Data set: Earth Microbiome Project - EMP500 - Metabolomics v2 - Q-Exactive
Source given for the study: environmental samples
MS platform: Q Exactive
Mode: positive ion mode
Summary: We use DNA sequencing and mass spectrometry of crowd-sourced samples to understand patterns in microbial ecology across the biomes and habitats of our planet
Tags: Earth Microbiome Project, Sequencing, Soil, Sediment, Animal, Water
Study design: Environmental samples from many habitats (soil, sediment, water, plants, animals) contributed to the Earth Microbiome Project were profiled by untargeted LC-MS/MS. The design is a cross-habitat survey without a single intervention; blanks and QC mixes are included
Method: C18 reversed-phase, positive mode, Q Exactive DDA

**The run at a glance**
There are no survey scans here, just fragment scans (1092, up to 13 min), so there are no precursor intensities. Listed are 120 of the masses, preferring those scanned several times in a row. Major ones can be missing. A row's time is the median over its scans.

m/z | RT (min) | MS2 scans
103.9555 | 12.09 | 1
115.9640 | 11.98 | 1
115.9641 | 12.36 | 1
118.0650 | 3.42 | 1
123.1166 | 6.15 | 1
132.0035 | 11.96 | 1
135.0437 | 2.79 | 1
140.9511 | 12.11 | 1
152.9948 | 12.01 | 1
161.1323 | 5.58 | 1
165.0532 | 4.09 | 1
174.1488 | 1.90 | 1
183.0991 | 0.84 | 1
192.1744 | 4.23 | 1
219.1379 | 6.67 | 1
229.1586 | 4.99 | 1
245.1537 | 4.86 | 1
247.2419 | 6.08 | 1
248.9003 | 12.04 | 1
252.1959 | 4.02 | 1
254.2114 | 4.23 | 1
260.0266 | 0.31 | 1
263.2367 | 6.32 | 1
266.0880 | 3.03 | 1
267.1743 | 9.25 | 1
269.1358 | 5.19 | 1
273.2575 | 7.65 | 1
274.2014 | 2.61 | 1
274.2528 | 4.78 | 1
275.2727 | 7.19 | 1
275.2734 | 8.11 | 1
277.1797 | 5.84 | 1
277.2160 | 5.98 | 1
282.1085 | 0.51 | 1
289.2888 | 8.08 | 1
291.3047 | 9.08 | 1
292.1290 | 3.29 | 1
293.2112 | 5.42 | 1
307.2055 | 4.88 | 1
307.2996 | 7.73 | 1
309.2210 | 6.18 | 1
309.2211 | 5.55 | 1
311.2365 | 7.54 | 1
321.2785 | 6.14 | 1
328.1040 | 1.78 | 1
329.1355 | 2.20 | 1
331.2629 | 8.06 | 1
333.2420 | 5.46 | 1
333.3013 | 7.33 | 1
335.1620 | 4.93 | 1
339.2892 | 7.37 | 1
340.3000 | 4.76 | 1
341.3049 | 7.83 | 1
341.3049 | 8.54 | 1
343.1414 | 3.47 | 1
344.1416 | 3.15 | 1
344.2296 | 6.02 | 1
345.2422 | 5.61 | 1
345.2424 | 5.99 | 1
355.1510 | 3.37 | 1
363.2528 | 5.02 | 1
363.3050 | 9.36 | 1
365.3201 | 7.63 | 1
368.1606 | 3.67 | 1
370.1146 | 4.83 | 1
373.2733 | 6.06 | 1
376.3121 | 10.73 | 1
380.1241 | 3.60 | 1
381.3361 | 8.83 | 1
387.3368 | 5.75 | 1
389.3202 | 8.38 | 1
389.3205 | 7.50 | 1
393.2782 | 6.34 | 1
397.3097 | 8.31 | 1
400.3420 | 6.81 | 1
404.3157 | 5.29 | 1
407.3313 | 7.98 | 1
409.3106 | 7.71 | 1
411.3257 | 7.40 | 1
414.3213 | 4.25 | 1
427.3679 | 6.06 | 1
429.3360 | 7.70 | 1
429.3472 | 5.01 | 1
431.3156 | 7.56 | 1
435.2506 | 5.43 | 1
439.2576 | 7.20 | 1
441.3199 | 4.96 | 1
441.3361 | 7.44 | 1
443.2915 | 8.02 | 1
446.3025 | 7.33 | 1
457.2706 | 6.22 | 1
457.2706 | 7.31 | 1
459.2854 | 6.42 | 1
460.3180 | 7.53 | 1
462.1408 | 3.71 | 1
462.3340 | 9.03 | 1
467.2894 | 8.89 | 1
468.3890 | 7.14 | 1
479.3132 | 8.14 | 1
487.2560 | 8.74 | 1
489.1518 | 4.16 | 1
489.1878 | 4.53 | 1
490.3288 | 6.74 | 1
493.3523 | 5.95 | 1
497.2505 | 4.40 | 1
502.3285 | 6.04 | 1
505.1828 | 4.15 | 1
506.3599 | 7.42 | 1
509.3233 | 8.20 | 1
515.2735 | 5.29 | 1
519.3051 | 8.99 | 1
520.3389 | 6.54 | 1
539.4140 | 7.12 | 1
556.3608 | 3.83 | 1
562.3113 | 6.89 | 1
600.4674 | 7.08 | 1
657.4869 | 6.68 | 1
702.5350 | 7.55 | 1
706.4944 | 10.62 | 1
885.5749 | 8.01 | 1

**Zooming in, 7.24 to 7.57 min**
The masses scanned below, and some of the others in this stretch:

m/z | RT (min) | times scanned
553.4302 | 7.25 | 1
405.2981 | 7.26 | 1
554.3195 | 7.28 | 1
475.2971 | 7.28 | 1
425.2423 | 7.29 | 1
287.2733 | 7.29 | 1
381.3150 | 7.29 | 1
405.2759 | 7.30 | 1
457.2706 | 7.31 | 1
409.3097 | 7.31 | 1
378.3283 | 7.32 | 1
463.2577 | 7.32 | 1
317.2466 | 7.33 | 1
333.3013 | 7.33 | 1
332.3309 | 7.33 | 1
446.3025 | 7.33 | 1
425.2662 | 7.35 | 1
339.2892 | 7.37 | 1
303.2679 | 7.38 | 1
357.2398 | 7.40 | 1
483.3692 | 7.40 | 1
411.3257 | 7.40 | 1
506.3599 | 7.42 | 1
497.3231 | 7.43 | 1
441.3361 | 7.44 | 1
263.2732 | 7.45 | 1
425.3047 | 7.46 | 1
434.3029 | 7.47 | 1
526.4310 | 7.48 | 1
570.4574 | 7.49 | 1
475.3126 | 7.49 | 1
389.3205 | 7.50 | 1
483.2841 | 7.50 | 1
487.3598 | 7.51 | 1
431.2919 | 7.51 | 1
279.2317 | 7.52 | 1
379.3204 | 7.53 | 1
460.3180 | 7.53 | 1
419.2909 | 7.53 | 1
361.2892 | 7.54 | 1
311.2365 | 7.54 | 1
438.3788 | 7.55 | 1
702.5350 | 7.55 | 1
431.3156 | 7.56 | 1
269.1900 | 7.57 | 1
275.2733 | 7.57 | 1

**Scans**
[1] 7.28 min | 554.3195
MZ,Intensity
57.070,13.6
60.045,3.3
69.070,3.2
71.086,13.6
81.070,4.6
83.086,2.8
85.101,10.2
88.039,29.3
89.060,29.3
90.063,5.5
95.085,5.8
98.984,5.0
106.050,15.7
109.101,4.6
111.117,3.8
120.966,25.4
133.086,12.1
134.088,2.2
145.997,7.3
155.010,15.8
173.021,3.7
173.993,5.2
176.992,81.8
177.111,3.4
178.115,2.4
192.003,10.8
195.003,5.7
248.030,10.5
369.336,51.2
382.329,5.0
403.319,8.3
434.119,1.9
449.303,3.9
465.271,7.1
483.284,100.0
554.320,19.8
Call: Fragments with one fitting formula: 133.086 C6H13O3+, 106.050 C3H8NO3+, 95.085 C7H11+, 89.060 C4H9O2+, 88.039 C3H6NO2+, 85.101 C6H13+, 71.086 C5H11+. Possible markers: 89.060 (polyethylene glycol unit).

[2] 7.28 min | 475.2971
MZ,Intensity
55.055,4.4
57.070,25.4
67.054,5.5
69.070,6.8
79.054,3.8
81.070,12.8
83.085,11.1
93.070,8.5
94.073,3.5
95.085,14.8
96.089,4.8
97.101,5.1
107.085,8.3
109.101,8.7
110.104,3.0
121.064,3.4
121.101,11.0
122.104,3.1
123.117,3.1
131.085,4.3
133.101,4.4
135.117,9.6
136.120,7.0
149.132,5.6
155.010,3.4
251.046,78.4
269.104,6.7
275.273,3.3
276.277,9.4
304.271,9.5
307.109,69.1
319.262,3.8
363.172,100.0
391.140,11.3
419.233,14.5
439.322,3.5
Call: Tentatively bis(2,4-ditert-butylphenyl) hydrogen phosphate, CC(C)(C)c1ccc(OP(=O)(O)Oc2ccc(C(C)(C)C)cc2C(C)(C)C)c(C(C)(C)C)c1 (C28H43O4P, [M+H]+).
Peak assignments:
55.055 = C4H7+
57.070 = C4H9+
67.054 = C5H7+
69.070 = C5H9+
81.070 = C6H9+
83.085 = C6H11+
93.070 = C7H9+
95.085 = C7H11+
97.101 = C7H13+
107.085 = C8H11+
109.101 = C8H13+
131.085 = C10H11+
133.101 = C10H13+
135.117 = C10H15+
149.132 = C11H17+
251.046 = C12H12O4P+
307.109 = C16H20O4P+
363.172 = C20H28O4P+
419.233 = C24H36O4P+ loss of C4H8
Possible structures for C28H43O4P [M+H]+ (probability):
bis(2,4-ditert-butylphenyl) hydrogen phosphate, CC(C)(C)c1ccc(OP(=O)(O)Oc2ccc(C(C)(C)C)cc2C(C)(C)C)c(C(C)(C)C)c1 0.52
none of these 0.48

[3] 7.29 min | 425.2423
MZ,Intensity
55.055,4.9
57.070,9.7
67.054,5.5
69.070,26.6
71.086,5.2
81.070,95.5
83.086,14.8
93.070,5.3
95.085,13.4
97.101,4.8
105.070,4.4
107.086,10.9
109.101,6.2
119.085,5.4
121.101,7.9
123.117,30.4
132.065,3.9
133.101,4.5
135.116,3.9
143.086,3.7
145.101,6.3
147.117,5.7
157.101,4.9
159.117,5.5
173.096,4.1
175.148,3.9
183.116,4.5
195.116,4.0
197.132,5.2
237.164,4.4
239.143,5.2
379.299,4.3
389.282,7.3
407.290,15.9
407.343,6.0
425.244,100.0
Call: Fragments with one fitting formula: 159.117 C12H15+, 157.101 C12H13+, 147.117 C11H15+, 145.101 C11H13+, 123.117 C9H15+, 119.085 C9H11+, 109.101 C8H13+, 107.086 C8H11+, 95.085 C7H11+, 93.070 C7H9+, 83.086 C6H11+, 81.070 C6H9+, 71.086 C5H11+, 69.070 C5H9+, 67.054 C5H7+.

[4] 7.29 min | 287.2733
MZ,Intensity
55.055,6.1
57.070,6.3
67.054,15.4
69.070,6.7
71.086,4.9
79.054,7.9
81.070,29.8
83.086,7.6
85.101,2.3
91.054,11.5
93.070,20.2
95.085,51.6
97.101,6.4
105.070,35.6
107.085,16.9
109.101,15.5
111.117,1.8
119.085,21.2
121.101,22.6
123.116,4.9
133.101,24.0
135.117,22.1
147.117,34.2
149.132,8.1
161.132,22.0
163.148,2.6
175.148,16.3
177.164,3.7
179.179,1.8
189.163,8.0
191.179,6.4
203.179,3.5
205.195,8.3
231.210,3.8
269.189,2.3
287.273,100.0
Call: Ion formula C21H35+; adduct and structure open.
Peak assignments:
55.055 = C4H7+
57.070 = C4H9+
67.054 = C5H7+
69.070 = C5H9+
71.086 = C5H11+
79.054 = C6H7+
81.070 = C6H9+
83.086 = C6H11+
85.101 = C6H13+
91.054 = C7H7+
93.070 = C7H9+
95.085 = C7H11+
97.101 = C7H13+
105.070 = C8H9+
107.085 = C8H11+
109.101 = C8H13+
119.085 = C9H11+
123.116 = C9H15+
133.101 = C10H13+
135.117 = C10H15+
147.117 = C11H15+
149.132 = C11H17+
161.132 = C12H17+
163.148 = C12H19+
175.148 = C13H19+
177.164 = C13H21+
189.163 = C14H21+ loss of C7H14
191.179 = C14H23+ loss of C7H12
203.179 = C15H23+ loss of C6H12
205.195 = C15H25+ loss of C6H10
231.210 = C17H27+ loss of C4H8
287.273 = C21H35+ precursor

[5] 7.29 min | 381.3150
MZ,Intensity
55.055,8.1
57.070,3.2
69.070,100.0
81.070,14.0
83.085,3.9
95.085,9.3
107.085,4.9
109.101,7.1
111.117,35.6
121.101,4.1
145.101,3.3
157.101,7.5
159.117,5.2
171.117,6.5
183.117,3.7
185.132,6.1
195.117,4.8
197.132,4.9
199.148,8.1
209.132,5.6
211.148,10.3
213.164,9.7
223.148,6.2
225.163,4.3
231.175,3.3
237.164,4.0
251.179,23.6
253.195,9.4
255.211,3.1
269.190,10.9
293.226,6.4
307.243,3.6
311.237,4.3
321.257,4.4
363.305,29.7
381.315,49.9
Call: Ion formula C27H41O+; adduct and structure open.
Peak assignments:
55.055 = C4H7+
69.070 = C5H9+
81.070 = C6H9+
95.085 = C7H11+
107.085 = C8H11+
109.101 = C8H13+
111.117 = C8H15+
157.101 = C12H13+
159.117 = C12H15+
171.117 = C13H15+
185.132 = C14H17+
195.117 = C15H15+
197.132 = C15H17+
199.148 = C15H19+
209.132 = C16H17+
211.148 = C16H19+
213.164 = C16H21+
223.148 = C17H19+
225.163 = C17H21+
251.179 = C19H23+
253.195 = C19H25+
269.190 = C19H25O+
293.226 = C22H29+ loss of C5H12O
311.237 = C22H31O+ loss of C5H10
321.257 = C24H33+ loss of C3H8O
363.305 = C27H39+ loss of H2O
381.315 = C27H41O+ precursor

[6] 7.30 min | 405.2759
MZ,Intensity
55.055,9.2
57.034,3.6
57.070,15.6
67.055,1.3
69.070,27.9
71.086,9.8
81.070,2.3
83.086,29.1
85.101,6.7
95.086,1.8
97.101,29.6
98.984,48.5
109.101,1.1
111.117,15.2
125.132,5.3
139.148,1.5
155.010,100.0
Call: Tentative composition C21H42O5P+.
Peak assignments:
55.055 = C4H7+
57.070 = C4H9+
69.070 = C5H9+
71.086 = C5H11+
83.086 = C6H11+
85.101 = C6H13+
97.101 = C7H13+
98.984 = H4O4P+
111.117 = C8H15+
125.132 = C9H17+
155.010 = C3H8O5P+
Possible structures for C21H41O5P [M+H]+ (probability):
1-o-(9z-octadecenyl)-glycero-2,3-cyclic-phosphate, CCCCCCCCC=CCCCCCCCCOCC1COP(=O)(O)O1 0.19
none of these 0.81

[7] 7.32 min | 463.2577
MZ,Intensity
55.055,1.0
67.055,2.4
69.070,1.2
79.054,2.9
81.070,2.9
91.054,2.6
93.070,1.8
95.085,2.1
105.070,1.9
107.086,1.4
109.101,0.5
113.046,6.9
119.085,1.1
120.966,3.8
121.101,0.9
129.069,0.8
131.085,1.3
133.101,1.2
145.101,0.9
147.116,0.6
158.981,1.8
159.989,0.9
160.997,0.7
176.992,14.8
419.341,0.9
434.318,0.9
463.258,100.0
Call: Fragments with one fitting formula: 145.101 C11H13+, 133.101 C10H13+, 131.085 C10H11+, 119.085 C9H11+, 107.086 C8H11+, 105.070 C8H9+, 95.085 C7H11+, 93.070 C7H9+, 91.054 C7H7+, 81.070 C6H9+, 79.054 C6H7+, 69.070 C5H9+, 67.055 C5H7+. Possible markers: 91.054 (benzyl or tropylium).

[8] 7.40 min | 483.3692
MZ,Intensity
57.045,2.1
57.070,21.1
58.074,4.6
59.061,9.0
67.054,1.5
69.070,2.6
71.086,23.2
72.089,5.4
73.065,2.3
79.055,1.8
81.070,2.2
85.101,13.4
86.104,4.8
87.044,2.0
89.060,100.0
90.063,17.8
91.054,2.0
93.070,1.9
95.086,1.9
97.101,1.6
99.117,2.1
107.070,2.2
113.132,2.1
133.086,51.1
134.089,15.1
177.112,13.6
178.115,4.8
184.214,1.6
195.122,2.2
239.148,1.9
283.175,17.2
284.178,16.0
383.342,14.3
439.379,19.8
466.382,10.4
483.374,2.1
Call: Losses from the precursor: CO2 to 439.379. Fragments with one fitting formula: 133.086 C6H13O3+, 89.060 C4H9O2+, 85.101 C6H13+, 71.086 C5H11+. Possible markers: 133.086 (polyethylene glycol unit), 89.060 (polyethylene glycol unit).

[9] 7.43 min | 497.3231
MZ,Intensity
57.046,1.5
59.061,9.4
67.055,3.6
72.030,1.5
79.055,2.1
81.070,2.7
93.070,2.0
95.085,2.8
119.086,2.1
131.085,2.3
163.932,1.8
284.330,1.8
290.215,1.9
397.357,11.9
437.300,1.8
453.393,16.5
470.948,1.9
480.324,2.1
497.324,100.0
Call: Ion formula C24H50O8P+; adduct and structure open. This scan alone may not settle the call.

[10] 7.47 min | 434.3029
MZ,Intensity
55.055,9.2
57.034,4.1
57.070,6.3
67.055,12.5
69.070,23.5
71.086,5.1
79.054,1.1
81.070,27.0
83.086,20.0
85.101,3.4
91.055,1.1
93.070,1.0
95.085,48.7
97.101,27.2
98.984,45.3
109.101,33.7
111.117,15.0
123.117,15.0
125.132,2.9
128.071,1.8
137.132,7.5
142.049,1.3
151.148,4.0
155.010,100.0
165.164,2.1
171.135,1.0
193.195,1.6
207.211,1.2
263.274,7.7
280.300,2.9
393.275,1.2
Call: Tentative formulas, best first: C22H45NO5P+, score 0.58. The first would be C22H44NO5P as [M+H]+. If C22H45NO5P+: fragments: 263.274 C19H35+, 155.010 C3H8O5P+, 151.148 C11H19+, 137.132 C10H17+, 123.117 C9H15+, 111.117 C8H15+, 109.101 C8H13+, 98.984 H4O4P+, 97.101 C7H13+, 95.085 C7H11+, 83.086 C6H11+, 81.070 C6H9+, 71.086 C5H11+, 69.070 C5H9+, 67.055 C5H7+, 57.070 C4H9+, 57.034 C3H5O+, 55.055 C4H7+.

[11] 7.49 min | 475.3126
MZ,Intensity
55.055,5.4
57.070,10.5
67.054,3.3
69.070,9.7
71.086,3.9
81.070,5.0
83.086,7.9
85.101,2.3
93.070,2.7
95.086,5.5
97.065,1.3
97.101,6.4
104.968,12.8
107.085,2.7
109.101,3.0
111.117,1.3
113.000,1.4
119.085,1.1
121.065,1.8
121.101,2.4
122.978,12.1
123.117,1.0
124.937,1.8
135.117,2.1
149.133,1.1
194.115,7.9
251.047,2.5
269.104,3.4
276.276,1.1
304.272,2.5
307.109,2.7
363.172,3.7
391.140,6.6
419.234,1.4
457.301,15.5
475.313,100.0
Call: Losses from the precursor: H2O to 457.301. Fragments with one fitting formula: 149.133 C11H17+, 135.117 C10H15+, 123.117 C9H15+, 121.065 C8H9O+, 119.085 C9H11+, 111.117 C8H15+, 109.101 C8H13+, 107.085 C8H11+, 97.101 C7H13+, 97.065 C6H9O+, 95.086 C7H11+, 93.070 C7H9+, 85.101 C6H13+, 83.086 C6H11+, 81.070 C6H9+, 71.086 C5H11+, 69.070 C5H9+, 67.054 C5H7+.

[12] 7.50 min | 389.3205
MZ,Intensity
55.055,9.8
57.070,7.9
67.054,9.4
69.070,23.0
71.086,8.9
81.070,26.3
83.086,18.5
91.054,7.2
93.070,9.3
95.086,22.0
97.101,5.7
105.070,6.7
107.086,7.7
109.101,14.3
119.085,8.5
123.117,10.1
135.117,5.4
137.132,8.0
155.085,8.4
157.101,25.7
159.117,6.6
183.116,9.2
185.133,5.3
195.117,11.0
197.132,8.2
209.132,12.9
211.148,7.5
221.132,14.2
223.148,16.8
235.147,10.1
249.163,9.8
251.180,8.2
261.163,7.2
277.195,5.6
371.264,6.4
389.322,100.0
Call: Tentative formulas, best first: C29H41+, score 0.71. If C29H41+: assigned ions: 277.195 C21H25+, 251.180 C19H23+, 249.163 C19H21+, 235.147 C18H19+, 223.148 C17H19+, 221.132 C17H17+, 211.148 C16H19+, 209.132 C16H17+, 197.132 C15H17+, 195.117 C15H15+, 185.133 C14H17+, 183.116 C14H15+, 159.117 C12H15+, 157.101 C12H13+, 155.085 C12H11+, 137.132 C10H17+, 135.117 C10H15+, 123.117 C9H15+, 119.085 C9H11+, 109.101 C8H13+, 107.086 C8H11+, 105.070 C8H9+, 97.101 C7H13+, 95.086 C7H11+, 93.070 C7H9+, 91.054 C7H7+, 83.086 C6H11+, 81.070 C6H9+, 71.086 C5H11+, 69.070 C5H9+, 67.054 C5H7+, 57.070 C4H9+, 55.055 C4H7+.

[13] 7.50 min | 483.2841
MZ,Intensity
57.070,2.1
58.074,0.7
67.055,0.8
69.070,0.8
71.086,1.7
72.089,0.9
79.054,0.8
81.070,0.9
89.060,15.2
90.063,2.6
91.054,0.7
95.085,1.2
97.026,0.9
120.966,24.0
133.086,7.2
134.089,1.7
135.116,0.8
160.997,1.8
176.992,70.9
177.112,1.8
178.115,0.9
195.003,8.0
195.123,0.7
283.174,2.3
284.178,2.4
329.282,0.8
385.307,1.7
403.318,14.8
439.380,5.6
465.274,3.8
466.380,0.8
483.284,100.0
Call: Losses from the precursor: HPO3 to 403.318. Fragments with one fitting formula: 133.086 C6H13O3+, 89.060 C4H9O2+. Possible markers: 89.060 (polyethylene glycol unit).

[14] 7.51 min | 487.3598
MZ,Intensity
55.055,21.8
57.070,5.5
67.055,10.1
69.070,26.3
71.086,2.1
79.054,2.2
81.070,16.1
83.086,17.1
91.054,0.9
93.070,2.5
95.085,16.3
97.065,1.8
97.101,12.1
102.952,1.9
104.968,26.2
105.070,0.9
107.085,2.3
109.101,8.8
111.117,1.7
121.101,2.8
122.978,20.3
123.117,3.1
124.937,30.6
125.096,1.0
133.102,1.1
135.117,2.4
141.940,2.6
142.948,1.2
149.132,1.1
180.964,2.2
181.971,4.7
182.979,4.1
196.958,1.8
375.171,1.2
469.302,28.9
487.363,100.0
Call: Ion C25H52NaO7+, likely [M+Na]+ of C25H52O7; structure open. Likely class: Organooxygen compounds. This ion alone may not settle the call.
Peak assignments:
55.055 = C4H7+
57.070 = C4H9+
67.055 = C5H7+
69.070 = C5H9+
71.086 = C5H11+
79.054 = C6H7+
81.070 = C6H9+
83.086 = C6H11+
93.070 = C7H9+
95.085 = C7H11+
97.065 = C6H9O+
97.101 = C7H13+
107.085 = C8H11+
109.101 = C8H13+
111.117 = C8H15+
123.117 = C9H15+
135.117 = C10H15+
487.363 = C25H52NaO7+ precursor

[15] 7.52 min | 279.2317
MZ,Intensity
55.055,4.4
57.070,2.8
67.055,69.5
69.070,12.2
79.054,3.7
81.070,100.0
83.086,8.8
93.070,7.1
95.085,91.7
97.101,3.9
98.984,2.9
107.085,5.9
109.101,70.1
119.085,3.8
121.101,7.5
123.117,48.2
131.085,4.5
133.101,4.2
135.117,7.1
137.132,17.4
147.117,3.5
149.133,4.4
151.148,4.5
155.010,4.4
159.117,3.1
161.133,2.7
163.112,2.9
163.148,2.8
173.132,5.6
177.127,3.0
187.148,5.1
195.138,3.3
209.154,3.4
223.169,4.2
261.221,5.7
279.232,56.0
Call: Ion formula C18H31O2+; adduct and structure open.
Peak assignments:
55.055 = C4H7+
67.055 = C5H7+
69.070 = C5H9+
81.070 = C6H9+
83.086 = C6H11+
93.070 = C7H9+
95.085 = C7H11+
107.085 = C8H11+
109.101 = C8H13+
123.117 = C9H15+
131.085 = C10H11+
133.101 = C10H13+
135.117 = C10H15+
137.132 = C10H17+
149.133 = C11H17+
151.148 = C11H19+
223.169 = C14H23O2+ loss of C4H8
261.221 = C18H29O+ loss of H2O
279.232 = C18H31O2+ precursor

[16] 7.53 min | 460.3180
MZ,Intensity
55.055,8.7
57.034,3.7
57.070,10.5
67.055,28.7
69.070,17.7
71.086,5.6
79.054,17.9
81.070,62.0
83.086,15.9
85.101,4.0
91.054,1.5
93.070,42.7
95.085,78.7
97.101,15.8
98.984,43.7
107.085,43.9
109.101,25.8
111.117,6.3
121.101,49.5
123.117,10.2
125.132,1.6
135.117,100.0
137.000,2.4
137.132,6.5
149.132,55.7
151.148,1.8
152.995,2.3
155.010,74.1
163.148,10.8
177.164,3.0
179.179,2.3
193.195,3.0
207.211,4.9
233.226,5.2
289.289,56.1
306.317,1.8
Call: Fragments with one fitting formula: 163.148 C12H19+, 149.132 C11H17+, 137.132 C10H17+, 135.117 C10H15+, 123.117 C9H15+, 111.117 C8H15+, 109.101 C8H13+, 107.085 C8H11+, 97.101 C7H13+, 95.085 C7H11+, 93.070 C7H9+, 83.086 C6H11+, 81.070 C6H9+, 79.054 C6H7+, 71.086 C5H11+, 69.070 C5H9+, 67.055 C5H7+, 57.070 C4H9+. Tentative formulas, best first: C24H47NO5P+, score 0.29.

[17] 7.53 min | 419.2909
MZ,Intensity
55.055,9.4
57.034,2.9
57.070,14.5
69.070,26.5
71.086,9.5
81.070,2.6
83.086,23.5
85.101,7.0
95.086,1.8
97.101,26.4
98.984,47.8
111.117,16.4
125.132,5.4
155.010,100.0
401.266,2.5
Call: Tentative composition C27H40NaO2+. This ion alone may not settle the call.
Peak assignments:
55.055 = C4H7+
57.070 = C4H9+
69.070 = C5H9+
71.086 = C5H11+
83.086 = C6H11+
85.101 = C6H13+
97.101 = C7H13+
111.117 = C8H15+
125.132 = C9H17+

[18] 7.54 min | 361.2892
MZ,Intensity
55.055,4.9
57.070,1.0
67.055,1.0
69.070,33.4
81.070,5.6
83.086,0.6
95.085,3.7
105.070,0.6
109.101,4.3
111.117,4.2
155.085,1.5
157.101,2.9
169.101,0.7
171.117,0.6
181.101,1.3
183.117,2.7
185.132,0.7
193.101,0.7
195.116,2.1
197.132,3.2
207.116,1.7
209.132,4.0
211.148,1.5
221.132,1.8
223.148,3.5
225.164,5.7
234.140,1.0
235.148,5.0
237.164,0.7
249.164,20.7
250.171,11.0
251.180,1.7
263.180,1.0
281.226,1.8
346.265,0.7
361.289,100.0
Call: Tentative composition C27H37+.
Peak assignments:
55.055 = C4H7+
69.070 = C5H9+
81.070 = C6H9+
95.085 = C7H11+
109.101 = C8H13+
111.117 = C8H15+
155.085 = C12H11+
157.101 = C12H13+
183.117 = C14H15+
195.116 = C15H15+
197.132 = C15H17+
207.116 = C16H15+
209.132 = C16H17+
211.148 = C16H19+
221.132 = C17H17+
223.148 = C17H19+
225.164 = C17H21+
235.148 = C18H19+
249.164 = C19H21+
250.171 = C19H22+•
251.180 = C19H23+
281.226 = C21H29+ loss of C6H8
361.289 = C27H37+ precursor

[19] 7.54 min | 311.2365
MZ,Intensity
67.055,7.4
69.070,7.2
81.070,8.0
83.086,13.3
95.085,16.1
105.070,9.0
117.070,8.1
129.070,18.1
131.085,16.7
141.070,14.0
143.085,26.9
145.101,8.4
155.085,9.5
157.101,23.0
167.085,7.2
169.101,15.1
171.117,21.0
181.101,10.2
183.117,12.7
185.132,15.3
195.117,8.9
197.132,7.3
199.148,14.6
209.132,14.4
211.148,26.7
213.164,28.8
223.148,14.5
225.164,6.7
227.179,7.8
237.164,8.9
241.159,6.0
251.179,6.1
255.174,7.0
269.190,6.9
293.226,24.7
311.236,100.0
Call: Ion formula C22H31O+; adduct and structure open.
Peak assignments:
67.055 = C5H7+
69.070 = C5H9+
81.070 = C6H9+
83.086 = C6H11+
95.085 = C7H11+
105.070 = C8H9+
117.070 = C9H9+
129.070 = C10H9+
131.085 = C10H11+
141.070 = C11H9+
143.085 = C11H11+
145.101 = C11H13+
155.085 = C12H11+
157.101 = C12H13+
167.085 = C13H11+
169.101 = C13H13+
171.117 = C13H15+
181.101 = C14H13+
183.117 = C14H15+
185.132 = C14H17+
195.117 = C15H15+
197.132 = C15H17+
199.148 = C15H19+
209.132 = C16H17+
211.148 = C16H19+
213.164 = C16H21+ loss of C6H10O
223.148 = C17H19+ loss of C5H12O
225.164 = C17H21+ loss of C5H10O
227.179 = C17H23+ loss of C5H8O
237.164 = C18H21+ loss of C4H10O
241.159 = C17H21O+ loss of C5H10
251.179 = C19H23+ loss of C3H8O
255.174 = C18H23O+ loss of C4H8
269.190 = C19H25O+ loss of C3H6
293.226 = C22H29+ loss of H2O
311.236 = C22H31O+ precursor

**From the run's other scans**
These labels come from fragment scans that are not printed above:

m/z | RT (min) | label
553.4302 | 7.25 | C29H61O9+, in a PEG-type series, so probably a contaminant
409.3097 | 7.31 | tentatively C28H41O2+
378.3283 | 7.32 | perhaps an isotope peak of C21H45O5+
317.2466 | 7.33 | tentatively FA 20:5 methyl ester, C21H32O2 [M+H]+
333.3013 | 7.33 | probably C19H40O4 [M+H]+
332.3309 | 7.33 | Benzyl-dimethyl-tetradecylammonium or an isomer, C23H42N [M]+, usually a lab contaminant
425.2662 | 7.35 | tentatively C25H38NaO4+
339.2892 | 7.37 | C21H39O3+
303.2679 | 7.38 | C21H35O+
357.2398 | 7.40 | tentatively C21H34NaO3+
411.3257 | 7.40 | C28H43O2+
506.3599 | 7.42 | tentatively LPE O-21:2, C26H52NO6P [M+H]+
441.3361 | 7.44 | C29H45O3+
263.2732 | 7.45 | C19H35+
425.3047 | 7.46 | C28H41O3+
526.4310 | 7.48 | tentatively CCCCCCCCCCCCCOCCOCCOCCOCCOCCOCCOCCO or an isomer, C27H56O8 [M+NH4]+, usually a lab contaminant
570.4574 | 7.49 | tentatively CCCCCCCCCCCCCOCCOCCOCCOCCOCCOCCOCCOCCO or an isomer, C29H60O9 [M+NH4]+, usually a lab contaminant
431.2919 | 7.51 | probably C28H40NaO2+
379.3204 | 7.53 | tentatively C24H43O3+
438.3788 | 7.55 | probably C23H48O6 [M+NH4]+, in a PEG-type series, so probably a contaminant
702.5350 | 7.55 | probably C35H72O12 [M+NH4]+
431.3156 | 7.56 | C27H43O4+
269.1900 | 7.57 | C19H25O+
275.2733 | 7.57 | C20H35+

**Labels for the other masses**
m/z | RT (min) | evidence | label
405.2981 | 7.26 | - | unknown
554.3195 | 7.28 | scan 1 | unknown
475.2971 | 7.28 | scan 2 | tentatively bis(2,4-ditert-butylphenyl) hydrogen phosphate, C28H43O4P [M+H]+, usually a lab contaminant
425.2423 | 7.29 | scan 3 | unknown
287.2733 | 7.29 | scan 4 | C21H35+
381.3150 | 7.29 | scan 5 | C27H41O+
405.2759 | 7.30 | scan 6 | tentatively C21H42O5P+
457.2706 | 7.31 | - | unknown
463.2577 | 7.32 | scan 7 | unknown
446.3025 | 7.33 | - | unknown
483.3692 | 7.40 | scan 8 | unknown
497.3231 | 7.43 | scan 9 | probably C24H50O8P+
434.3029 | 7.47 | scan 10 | unknown
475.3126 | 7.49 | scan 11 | unknown
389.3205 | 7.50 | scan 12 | unknown
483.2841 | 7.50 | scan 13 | unknown
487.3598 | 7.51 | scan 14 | probably C25H52O7 [M+Na]+
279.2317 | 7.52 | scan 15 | C18H31O2+
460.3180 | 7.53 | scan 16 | unknown
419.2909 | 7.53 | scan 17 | tentatively C27H40NaO2+
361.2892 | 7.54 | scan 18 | tentatively C27H37+
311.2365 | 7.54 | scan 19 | C22H31O+